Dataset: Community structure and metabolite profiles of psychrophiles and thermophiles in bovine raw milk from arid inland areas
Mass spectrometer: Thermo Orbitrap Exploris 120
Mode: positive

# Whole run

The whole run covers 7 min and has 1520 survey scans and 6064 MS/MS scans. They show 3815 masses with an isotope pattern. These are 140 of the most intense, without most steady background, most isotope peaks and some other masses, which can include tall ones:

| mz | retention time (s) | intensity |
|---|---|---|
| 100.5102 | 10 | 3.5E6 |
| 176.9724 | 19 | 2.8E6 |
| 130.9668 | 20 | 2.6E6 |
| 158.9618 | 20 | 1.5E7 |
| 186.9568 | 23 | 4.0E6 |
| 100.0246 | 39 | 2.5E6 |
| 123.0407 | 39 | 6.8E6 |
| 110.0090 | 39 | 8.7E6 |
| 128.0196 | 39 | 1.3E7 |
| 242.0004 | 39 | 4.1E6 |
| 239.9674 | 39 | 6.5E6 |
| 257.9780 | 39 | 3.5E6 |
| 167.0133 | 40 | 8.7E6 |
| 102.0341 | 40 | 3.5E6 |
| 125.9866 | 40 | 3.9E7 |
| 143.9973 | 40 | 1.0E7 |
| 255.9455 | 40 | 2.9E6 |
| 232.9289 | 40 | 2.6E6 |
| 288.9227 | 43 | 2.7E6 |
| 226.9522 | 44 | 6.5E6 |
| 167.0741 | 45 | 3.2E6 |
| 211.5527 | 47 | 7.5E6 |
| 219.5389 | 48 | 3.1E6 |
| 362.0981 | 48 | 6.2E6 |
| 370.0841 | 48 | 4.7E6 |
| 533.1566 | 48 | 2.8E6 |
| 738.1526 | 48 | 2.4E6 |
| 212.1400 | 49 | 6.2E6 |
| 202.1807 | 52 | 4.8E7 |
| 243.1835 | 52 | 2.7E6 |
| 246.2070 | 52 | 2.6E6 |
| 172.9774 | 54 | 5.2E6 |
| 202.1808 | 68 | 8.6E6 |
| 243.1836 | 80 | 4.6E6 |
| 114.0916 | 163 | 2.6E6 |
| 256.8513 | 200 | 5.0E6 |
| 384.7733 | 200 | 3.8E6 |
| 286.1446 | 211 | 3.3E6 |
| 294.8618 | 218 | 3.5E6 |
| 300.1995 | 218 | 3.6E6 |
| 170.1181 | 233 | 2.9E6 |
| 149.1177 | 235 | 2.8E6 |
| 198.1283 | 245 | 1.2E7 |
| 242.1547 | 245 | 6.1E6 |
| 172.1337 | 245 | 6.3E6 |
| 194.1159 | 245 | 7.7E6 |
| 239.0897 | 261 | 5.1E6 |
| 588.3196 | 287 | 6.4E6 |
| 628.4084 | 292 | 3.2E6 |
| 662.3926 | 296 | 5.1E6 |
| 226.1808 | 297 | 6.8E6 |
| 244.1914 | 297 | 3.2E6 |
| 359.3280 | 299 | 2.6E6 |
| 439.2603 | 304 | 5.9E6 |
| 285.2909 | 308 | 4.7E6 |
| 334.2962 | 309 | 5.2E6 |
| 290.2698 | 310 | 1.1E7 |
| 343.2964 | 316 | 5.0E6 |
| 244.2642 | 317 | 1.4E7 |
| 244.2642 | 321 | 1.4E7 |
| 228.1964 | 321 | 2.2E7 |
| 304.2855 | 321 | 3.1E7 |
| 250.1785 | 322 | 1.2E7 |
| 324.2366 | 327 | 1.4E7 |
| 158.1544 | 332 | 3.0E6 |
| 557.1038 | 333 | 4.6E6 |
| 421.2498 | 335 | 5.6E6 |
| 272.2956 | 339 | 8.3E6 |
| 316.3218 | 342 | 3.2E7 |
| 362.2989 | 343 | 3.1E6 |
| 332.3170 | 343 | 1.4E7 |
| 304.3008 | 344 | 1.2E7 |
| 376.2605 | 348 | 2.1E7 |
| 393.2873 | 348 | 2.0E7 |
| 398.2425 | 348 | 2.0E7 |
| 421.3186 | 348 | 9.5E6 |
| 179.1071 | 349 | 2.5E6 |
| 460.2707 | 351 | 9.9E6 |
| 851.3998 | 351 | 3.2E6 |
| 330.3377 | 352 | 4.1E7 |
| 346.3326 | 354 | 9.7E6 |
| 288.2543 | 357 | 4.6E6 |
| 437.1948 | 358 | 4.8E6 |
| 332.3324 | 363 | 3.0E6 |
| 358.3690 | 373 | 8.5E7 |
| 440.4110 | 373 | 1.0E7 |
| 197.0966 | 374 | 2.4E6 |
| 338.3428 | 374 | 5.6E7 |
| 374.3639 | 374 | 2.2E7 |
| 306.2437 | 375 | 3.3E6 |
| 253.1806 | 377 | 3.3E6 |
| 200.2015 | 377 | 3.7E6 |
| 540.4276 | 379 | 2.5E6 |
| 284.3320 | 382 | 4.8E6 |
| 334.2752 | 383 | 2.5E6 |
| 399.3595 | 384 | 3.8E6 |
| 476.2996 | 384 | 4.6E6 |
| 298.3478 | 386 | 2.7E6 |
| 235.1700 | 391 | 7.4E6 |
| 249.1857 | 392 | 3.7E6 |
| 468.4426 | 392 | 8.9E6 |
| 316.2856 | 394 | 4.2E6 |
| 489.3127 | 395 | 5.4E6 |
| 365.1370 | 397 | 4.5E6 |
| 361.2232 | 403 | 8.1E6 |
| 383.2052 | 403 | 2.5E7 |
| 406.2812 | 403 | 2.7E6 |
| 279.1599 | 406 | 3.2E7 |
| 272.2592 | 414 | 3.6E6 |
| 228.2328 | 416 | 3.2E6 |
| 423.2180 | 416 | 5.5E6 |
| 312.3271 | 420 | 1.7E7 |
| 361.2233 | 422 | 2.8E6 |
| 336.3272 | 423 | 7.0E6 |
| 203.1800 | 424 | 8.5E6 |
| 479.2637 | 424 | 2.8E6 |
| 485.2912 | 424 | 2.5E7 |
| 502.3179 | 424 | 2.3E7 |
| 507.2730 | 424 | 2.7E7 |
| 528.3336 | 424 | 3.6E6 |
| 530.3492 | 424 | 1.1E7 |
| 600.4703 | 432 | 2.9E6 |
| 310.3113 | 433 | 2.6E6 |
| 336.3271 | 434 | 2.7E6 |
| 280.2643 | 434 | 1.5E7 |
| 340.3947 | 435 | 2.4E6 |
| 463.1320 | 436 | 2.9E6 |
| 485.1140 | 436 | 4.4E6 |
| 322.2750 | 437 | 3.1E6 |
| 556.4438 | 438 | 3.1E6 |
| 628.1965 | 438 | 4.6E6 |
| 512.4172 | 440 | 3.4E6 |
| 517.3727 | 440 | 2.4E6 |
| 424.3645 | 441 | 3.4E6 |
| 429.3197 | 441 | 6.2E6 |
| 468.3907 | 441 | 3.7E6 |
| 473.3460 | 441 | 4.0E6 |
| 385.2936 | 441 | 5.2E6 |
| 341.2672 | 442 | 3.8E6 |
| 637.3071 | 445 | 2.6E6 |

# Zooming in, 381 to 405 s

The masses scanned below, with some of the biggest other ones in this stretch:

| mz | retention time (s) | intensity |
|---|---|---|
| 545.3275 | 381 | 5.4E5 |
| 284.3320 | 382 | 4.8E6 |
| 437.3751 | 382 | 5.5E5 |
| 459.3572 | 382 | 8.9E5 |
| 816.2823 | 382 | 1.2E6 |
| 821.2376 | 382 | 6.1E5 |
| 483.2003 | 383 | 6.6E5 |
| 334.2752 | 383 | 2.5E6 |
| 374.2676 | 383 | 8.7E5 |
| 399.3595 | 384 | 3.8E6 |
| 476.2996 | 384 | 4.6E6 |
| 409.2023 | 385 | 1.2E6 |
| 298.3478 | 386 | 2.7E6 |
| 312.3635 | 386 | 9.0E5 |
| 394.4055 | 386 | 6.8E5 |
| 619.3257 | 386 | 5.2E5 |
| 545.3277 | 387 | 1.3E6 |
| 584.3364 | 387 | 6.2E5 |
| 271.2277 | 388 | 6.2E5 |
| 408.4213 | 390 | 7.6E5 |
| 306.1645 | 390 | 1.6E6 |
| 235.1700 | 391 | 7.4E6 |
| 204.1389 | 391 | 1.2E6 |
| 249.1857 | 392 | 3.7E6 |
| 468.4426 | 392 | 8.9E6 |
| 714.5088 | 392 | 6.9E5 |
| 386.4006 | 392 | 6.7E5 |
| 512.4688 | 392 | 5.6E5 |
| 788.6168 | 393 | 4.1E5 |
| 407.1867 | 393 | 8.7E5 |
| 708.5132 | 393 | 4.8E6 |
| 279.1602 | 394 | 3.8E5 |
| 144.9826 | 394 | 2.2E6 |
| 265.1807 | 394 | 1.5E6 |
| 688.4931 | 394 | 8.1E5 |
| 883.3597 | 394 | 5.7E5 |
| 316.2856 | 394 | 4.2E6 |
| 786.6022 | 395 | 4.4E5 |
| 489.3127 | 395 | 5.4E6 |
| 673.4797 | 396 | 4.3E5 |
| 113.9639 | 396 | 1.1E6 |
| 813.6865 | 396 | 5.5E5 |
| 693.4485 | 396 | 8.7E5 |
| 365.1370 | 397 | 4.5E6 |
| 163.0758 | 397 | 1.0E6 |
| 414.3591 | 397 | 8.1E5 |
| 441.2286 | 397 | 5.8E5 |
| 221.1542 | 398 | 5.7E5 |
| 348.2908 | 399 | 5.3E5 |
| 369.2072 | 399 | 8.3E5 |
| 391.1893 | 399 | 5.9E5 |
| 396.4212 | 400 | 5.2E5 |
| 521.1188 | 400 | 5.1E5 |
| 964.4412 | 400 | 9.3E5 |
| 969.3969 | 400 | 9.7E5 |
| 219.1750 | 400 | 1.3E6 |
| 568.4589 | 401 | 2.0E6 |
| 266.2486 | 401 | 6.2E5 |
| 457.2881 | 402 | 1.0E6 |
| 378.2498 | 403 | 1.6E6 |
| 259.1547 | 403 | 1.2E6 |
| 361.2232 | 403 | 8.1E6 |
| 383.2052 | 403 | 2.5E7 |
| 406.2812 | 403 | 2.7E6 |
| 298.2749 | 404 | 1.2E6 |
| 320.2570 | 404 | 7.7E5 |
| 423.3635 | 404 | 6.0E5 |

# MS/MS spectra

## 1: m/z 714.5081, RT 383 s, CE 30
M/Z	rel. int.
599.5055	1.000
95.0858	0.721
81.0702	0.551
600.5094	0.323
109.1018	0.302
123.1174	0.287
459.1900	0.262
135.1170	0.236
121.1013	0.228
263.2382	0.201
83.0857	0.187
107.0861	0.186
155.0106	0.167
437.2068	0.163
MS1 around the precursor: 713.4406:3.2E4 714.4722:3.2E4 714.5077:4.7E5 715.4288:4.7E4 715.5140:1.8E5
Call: Composition C39H73NO8P+; not identified further. Confidence 0.96. Class: Glycerophospholipids.
Peaks:
  81.0702 C6H9+
  83.0857 C6H11+
  95.0858 C7H11+
  107.0861 C8H11+
  109.1018 C8H13+
  121.1013 C9H13+
  123.1174 C9H15+
  135.1170 C10H15+
  155.0106 C3H8O5P+
  263.2382 C18H31O+

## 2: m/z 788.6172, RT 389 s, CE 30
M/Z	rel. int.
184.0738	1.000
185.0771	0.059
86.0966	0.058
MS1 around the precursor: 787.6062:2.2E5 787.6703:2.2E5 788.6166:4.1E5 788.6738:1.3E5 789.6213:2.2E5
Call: Lipid PC 36:1 (C44H86NO8P, [M+H]+); chains and positions are not fixed. Confidence 0.96.
Peaks:
  86.0966 C5H12N+
  184.0738 C5H15NO4P+

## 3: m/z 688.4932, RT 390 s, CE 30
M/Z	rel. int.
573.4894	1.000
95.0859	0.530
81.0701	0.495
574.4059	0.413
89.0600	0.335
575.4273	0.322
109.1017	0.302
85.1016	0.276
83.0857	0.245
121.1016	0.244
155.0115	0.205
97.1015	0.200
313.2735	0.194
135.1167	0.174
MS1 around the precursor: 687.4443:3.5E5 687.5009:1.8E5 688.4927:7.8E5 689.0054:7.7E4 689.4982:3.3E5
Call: Composition C37H71NO8P+; not identified further. Confidence 0.97.
Peaks:
  81.0701 C6H9+
  83.0857 C6H11+
  85.1016 C6H13+
  95.0859 C7H11+
  97.1015 C7H13+
  109.1017 C8H13+
  121.1016 C9H13+
  135.1167 C10H15+
  155.0115 C3H8O5P+

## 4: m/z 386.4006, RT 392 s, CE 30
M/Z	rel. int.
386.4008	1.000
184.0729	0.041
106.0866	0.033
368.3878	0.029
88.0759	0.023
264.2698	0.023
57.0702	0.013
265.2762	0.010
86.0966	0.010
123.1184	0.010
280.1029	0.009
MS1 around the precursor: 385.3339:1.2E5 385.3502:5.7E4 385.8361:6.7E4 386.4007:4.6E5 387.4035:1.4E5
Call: Fragments with one fitting formula: 106.0866 C4H12NO2+, 88.0759 C4H10NO+, 86.0966 C5H12N+, 57.0702 C4H9+.

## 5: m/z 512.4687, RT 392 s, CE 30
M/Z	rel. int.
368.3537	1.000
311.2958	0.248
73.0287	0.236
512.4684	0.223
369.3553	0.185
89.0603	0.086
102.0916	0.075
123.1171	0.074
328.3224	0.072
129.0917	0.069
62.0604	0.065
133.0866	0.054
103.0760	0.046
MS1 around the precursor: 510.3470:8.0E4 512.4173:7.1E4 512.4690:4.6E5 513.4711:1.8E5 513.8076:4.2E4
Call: Composition C31H62NO4+; not identified further. Confidence 0.97.
Peaks:
  62.0604 C2H8NO+
  73.0287 C3H5O2+
  102.0916 C5H12NO+
  103.0760 C5H11O2+
  123.1171 C9H15+
  129.0917 C7H13O2+
  311.2958 C20H39O2+
  328.3224 C20H42NO2+
  368.3537 C23H46NO2+
  512.4684 C31H62NO4+ precursor

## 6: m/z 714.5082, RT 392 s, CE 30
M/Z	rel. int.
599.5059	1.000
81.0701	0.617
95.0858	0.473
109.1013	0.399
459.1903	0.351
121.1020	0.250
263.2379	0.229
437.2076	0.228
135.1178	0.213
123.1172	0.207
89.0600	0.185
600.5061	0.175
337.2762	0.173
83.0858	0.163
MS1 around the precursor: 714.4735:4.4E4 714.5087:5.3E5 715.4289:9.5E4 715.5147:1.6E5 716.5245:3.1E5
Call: Composition C37H74NNaO8P+; not identified further. Another ion of the same compound would help confirm this. Confidence 0.94.
Peaks:
  81.0701 C6H9+
  83.0858 C6H11+
  95.0858 C7H11+
  109.1013 C8H13+
  121.1020 C9H13+
  123.1172 C9H15+
  135.1178 C10H15+
  263.2379 C18H31O+

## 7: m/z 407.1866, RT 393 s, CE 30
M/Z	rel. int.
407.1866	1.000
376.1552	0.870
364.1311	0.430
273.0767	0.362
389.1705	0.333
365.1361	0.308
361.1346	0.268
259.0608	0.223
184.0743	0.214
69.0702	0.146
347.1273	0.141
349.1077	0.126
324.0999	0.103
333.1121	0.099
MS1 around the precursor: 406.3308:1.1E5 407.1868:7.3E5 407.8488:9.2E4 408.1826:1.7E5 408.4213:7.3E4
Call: Tentative composition C25H27O5+.

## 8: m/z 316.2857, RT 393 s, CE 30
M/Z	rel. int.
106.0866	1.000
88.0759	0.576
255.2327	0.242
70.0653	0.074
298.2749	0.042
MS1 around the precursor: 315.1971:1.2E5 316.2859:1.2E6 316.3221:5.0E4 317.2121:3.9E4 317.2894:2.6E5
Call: [M+H]+ of C18H37NO3; probably N,N-bis(2-hydroxyethyl)tetradecanamide, CCCCCCCCCCCCCC(=O)N(CCO)CCO or a near isomer. Confidence 0.73.
Peaks:
  70.0653 C4H8N+
  88.0759 C4H10NO+
  106.0866 C4H12NO2+
  255.2327 C16H31O2+ loss of C2H7NO
  298.2749 C18H36NO2+ loss of H2O

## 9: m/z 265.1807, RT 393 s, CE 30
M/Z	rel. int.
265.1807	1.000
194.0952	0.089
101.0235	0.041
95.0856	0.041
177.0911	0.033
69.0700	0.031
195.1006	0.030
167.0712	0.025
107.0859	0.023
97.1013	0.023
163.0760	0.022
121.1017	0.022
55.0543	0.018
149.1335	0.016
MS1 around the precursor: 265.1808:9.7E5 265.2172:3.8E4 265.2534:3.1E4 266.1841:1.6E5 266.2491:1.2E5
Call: C16H25O3+; most likely C16H24O3 as [M+H]+. No structure assigned. Confidence 0.90.
Peaks:
  55.0543 C4H7+
  69.0700 C5H9+
  95.0856 C7H11+
  97.1013 C7H13+
  101.0235 C4H5O3+
  107.0859 C8H11+
  121.1017 C9H13+
  149.1335 C11H17+
  163.0760 C10H11O2+
  167.0712 C9H11O3+ loss of C7H14
  177.0911 C11H13O2+ loss of C5H12O
  194.0952 C11H14O3+•
  265.1807 C16H25O3+ precursor
Structure candidates for C16H24O3 [M+H]+, most likely first:
  36% Fusolanone A, CCC(C)CC(C)C=C(C)c1cc(=O)cc(OC)o1
  4% Fusariumin D, CCC(C)CC(C)C=C(C)C1=CC(=CC(=O)OC)O1
  60% other

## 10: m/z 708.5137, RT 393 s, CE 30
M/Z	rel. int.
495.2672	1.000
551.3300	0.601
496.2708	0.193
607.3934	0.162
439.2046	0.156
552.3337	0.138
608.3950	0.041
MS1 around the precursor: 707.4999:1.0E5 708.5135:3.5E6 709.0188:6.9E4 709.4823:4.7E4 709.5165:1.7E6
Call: Tentative formulas, best first: C44H71NO4P+ 0.36.

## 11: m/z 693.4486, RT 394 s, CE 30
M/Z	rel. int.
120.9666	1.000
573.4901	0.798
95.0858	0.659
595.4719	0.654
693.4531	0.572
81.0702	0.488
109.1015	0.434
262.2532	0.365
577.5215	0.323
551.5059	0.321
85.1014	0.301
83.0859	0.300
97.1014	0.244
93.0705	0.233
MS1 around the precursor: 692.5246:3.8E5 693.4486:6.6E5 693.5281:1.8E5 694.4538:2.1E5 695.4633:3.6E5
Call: Precursor loses H3PO4 to 595.4719. Fragments with one fitting formula: 109.1015 C8H13+, 97.1014 C7H13+, 95.0858 C7H11+, 93.0705 C7H9+, 85.1014 C6H13+, 83.0859 C6H11+, 81.0702 C6H9+.

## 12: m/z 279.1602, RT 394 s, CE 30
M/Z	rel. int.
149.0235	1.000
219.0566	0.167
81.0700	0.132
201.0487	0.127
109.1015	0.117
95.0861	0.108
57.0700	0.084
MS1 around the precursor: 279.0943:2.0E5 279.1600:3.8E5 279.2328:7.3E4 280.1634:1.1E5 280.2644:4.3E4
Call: [M+H]+ of C16H22O4; probably Dibutyl phthalate, CCCCOC(=O)c1ccccc1C(=O)OCCCC or a near isomer. Confidence 0.80.
Peaks:
  57.0700 C4H9+
  81.0700 C6H9+
  95.0861 C7H11+
  109.1015 C8H13+
  149.0235 C8H5O3+

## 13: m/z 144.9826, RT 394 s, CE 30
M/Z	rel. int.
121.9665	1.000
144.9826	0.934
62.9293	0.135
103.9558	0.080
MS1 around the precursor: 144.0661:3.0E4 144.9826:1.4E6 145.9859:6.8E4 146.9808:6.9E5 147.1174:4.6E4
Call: Reads as inorganic or metal-containing ion. Confidence 0.80.

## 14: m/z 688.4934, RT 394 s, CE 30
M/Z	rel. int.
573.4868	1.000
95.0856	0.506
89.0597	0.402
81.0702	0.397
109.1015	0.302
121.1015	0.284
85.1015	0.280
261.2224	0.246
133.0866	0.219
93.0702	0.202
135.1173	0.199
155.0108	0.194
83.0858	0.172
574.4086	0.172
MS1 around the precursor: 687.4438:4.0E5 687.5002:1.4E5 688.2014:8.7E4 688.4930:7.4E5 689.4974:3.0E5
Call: Composition C37H71NO8P+; not identified further. Confidence 0.97. Class: Glycerophospholipids.
Peaks:
  81.0702 C6H9+
  83.0858 C6H11+
  85.1015 C6H13+
  93.0702 C7H9+
  95.0856 C7H11+
  109.1015 C8H13+
  121.1015 C9H13+
  135.1173 C10H15+
  155.0108 C3H8O5P+
  261.2224 C18H29O+

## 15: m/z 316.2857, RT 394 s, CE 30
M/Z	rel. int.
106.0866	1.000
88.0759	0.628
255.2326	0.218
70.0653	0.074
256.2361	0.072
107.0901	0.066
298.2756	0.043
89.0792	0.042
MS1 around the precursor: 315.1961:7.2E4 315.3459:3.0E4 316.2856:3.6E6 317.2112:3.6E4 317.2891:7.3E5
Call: [M+H]+ of C18H37NO3; probably N,N-bis(2-hydroxyethyl)tetradecanamide, CCCCCCCCCCCCCC(=O)N(CCO)CCO or a near isomer. Confidence 0.73. Class: Fatty Acyls.
Peaks:
  70.0653 C4H8N+
  88.0759 C4H10NO+
  106.0866 C4H12NO2+
  255.2326 C16H31O2+ loss of C2H7NO
  298.2756 C18H36NO2+ loss of H2O

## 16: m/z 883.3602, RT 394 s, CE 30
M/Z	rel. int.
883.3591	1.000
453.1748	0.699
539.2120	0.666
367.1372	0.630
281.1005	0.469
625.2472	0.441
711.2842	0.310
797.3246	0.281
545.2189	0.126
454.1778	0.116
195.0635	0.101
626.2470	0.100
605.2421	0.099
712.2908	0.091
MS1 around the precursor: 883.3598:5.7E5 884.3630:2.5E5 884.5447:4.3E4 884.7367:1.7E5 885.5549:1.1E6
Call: Tentative composition C40H60NaO20+. Confidence 0.89.
Peaks:
  195.0635 C8H12NaO4+
  281.1005 C12H18NaO6+
  367.1372 C16H24NaO8+
  453.1748 C20H30NaO10+
  539.2120 C24H36NaO12+
  605.2421 C25H42NaO15+
  625.2472 C28H42NaO14+
  711.2842 C32H48NaO16+
  883.3591 C40H60NaO20+ precursor

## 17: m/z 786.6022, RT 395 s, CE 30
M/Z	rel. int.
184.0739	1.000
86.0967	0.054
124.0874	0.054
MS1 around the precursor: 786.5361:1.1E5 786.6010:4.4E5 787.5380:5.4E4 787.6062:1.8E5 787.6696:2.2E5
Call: Lipid: PC 36:2 (C44H84NO8P, [M+H]+). Only the total of carbons and double bonds is known.
Peaks:
  86.0967 C5H12N+
  184.0739 C5H15NO4P+

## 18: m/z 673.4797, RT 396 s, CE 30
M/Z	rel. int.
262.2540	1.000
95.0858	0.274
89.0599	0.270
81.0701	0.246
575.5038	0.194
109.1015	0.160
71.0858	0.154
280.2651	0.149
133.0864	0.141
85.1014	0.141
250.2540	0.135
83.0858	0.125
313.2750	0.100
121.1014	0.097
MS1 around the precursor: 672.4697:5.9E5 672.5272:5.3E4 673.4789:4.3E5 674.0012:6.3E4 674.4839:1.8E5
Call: Composition C37H70O8P+; not identified further. Confidence 0.95. Class: Glycerophospholipids. This scan alone may not settle the call.
Peaks:
  71.0858 C5H11+
  81.0701 C6H9+
  83.0858 C6H11+
  85.1014 C6H13+
  95.0858 C7H11+
  109.1015 C8H13+
  121.1014 C9H13+
  313.2750 C19H37O3+
  575.5038 C37H67O4+ loss of H3PO4

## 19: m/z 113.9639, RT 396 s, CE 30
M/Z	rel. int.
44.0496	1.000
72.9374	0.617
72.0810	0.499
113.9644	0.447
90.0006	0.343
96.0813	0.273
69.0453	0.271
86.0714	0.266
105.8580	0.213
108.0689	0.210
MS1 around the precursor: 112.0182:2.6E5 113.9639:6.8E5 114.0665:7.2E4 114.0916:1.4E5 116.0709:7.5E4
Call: Unassigned.

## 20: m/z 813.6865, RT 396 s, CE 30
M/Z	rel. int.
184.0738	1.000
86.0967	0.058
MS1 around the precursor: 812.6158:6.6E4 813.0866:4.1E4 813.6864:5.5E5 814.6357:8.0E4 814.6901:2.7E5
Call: sphingomyelin; SM 42:2;O2; C47H93N2O6P; [M+H]+. Only the total of carbons and double bonds is known.
Peaks:
  86.0967 C5H12N+
  184.0738 C5H15NO4P+

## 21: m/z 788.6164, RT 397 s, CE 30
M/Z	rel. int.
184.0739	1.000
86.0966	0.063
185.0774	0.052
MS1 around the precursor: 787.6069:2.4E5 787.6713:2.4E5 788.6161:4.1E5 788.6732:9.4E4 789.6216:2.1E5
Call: Lipid PC 36:1 (C44H86NO8P, [M+H]+); chains and positions are not fixed. Confidence 0.96.
Peaks:
  86.0966 C5H12N+
  184.0739 C5H15NO4P+

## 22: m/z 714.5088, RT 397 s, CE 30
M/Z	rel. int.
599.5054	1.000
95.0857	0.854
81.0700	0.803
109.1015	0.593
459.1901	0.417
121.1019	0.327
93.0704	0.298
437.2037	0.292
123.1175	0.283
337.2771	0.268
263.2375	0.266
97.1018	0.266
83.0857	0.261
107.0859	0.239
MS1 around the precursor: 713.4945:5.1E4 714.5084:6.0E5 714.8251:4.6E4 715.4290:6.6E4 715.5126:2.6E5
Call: Composition C39H73NO8P+; not identified further. Confidence 0.96. Class: Glycerophospholipids.
Peaks:
  81.0700 C6H9+
  83.0857 C6H11+
  93.0704 C7H9+
  95.0857 C7H11+
  97.1018 C7H13+
  107.0859 C8H11+
  109.1015 C8H13+
  121.1019 C9H13+
  123.1175 C9H15+
  263.2375 C18H31O+
  337.2771 C24H35N+•

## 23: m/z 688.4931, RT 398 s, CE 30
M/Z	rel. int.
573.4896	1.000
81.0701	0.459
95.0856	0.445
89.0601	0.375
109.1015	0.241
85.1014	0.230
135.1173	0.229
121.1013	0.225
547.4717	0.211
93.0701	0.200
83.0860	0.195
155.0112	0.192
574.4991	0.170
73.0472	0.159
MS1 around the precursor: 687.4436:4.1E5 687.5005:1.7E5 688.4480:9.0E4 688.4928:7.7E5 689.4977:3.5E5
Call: Composition C37H71NO8P+; not identified further. Confidence 0.97. Class: Glycerophospholipids.
Peaks:
  81.0701 C6H9+
  83.0860 C6H11+
  85.1014 C6H13+
  93.0701 C7H9+
  95.0856 C7H11+
  109.1015 C8H13+
  121.1013 C9H13+
  135.1173 C10H15+
  155.0112 C3H8O5P+
  574.4991 C33H69NO4P+

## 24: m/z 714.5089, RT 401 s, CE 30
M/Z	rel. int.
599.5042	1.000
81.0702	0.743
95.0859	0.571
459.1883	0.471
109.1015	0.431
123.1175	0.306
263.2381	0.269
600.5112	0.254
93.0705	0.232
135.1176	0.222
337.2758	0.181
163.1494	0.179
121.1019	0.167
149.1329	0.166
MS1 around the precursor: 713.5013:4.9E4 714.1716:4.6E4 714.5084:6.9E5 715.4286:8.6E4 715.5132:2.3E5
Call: Tentative composition C39H73NO8P+. Confidence 0.86.
Peaks:
  81.0702 C6H9+
  93.0705 C7H9+
  95.0859 C7H11+
  109.1015 C8H13+
  121.1019 C9H13+
  123.1175 C9H15+
  135.1176 C10H15+
  149.1329 C11H17+
  163.1494 C12H19+
  263.2381 C18H31O+

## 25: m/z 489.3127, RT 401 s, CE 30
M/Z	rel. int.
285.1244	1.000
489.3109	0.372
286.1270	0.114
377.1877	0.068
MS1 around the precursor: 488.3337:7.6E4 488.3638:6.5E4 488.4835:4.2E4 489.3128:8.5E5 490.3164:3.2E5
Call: Tentative formulas, best first: C31H41N2O3+ 0.84. If right, neutral C31H40N2O3, [M+H]+. Under C31H41N2O3+: assigned ions: 377.1877 C23H25N2O3+, 285.1244 C16H17N2O3+.

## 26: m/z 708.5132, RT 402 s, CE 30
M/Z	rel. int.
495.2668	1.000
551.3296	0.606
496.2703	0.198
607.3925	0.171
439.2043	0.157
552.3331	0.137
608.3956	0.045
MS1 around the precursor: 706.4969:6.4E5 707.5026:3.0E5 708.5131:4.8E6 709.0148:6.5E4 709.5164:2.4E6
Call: Tentative formulas, best first: C44H71NO4P+ 0.28.

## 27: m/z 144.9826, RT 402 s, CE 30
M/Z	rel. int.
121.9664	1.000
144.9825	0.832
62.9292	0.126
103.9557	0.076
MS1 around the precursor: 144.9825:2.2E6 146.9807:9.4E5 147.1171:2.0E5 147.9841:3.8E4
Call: Reads as inorganic or metal-containing ion. Confidence 0.80.

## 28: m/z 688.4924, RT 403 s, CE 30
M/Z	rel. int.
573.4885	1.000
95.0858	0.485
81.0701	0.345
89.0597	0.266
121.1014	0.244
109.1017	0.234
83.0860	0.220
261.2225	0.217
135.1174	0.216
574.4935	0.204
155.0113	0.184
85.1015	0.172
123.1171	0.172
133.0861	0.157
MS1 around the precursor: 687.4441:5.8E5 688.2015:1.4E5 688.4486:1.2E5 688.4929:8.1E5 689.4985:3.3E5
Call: Composition C37H71NO8P+; not identified further. Confidence 0.97.
Peaks:
  81.0701 C6H9+
  83.0860 C6H11+
  85.1015 C6H13+
  95.0858 C7H11+
  109.1017 C8H13+
  121.1014 C9H13+
  123.1171 C9H15+
  135.1174 C10H15+
  155.0113 C3H8O5P+
  261.2225 C18H29O+

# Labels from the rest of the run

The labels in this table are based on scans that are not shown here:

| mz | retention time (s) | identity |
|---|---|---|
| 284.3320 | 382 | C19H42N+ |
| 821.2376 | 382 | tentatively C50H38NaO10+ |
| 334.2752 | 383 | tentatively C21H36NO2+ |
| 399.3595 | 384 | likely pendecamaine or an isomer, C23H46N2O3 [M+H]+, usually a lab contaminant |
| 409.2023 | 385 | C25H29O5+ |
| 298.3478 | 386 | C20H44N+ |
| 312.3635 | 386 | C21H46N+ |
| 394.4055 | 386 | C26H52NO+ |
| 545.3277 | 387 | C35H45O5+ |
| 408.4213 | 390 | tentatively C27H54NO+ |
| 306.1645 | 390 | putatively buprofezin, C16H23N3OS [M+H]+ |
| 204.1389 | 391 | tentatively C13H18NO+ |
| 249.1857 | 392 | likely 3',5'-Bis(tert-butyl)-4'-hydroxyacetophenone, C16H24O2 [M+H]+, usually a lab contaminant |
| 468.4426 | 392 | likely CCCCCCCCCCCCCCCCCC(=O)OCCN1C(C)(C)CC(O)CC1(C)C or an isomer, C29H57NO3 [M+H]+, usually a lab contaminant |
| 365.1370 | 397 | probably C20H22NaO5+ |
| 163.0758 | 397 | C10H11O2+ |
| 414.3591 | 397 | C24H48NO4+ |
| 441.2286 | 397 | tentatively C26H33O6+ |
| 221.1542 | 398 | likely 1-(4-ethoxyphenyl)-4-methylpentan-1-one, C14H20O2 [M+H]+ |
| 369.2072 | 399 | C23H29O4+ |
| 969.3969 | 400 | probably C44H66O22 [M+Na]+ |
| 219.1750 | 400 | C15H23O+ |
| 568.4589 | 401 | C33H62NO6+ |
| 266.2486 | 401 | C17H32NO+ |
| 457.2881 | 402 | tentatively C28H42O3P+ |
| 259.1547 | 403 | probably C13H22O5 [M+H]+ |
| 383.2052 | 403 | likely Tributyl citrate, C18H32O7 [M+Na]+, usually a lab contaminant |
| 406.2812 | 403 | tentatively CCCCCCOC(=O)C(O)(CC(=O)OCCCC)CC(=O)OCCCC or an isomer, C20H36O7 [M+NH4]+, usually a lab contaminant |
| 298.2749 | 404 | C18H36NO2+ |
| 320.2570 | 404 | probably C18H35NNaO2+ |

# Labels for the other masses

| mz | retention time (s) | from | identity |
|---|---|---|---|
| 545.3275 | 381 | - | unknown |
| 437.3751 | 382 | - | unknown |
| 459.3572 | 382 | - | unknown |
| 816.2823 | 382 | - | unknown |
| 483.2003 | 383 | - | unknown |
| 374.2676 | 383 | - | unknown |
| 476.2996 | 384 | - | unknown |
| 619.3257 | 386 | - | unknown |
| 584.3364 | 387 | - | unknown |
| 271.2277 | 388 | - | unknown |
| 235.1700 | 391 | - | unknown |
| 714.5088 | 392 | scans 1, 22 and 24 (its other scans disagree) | C39H73NO8P+ |
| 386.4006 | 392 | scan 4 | unknown |
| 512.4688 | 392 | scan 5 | C31H62NO4+ |
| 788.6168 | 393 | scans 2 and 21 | PC 36:1, C44H86NO8P [M+H]+ |
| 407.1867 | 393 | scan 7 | tentatively C25H27O5+ |
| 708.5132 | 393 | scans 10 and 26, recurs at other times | unknown (perhaps background, or a peak's tail) |
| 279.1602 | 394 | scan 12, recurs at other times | likely Dibutyl phthalate or an isomer, C16H22O4 [M+H]+, usually a lab contaminant (perhaps background, or a peak's tail) |
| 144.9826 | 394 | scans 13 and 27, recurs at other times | probably an inorganic or metal-containing ion (perhaps background, or a peak's tail) |
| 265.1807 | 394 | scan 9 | probably C16H24O3 [M+H]+ |
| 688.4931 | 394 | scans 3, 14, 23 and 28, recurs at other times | C37H71NO8P+ (perhaps background, or a peak's tail) |
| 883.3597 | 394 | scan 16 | tentatively C40H60NaO20+ |
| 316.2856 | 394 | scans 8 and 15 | likely N,N-bis(2-hydroxyethyl)tetradecanamide or an isomer, C18H37NO3 [M+H]+, usually a lab contaminant |
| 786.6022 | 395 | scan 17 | PC 36:2, C44H84NO8P [M+H]+ |
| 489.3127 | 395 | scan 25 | unknown |
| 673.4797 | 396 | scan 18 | probably C37H70O8P+ |
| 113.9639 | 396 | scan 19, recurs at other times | unknown (perhaps background, or a peak's tail) |
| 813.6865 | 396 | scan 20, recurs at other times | SM 42:2;O2, C47H93N2O6P [M+H]+ (perhaps background, or a peak's tail) |
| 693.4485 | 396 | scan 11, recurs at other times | unknown (perhaps background, or a peak's tail) |
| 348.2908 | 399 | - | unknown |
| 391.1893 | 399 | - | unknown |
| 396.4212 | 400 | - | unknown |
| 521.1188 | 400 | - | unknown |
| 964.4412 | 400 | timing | probably [M+NH4]+ of the molecule that gives 969.3969 (C44H66O22) |
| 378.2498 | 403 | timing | probably [M+NH4]+ of the molecule that gives 383.2052 (likely Tributyl citrate), usually a lab contaminant |
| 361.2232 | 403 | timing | probably [M+H]+ of the molecule that gives 383.2052 (likely Tributyl citrate), usually a lab contaminant |
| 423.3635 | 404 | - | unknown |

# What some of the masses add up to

- At 400 s, 2 masses probably come from one molecule, C44H66O22: 969.3969 [M+Na]+ and 964.4412 [M+NH4]+.
- At 403 s, 3 masses probably come from one molecule, likely Tributyl citrate (C18H32O7), usually a lab contaminant: 383.2052 [M+Na]+, 361.2232 [M+H]+ and 378.2498 [M+NH4]+.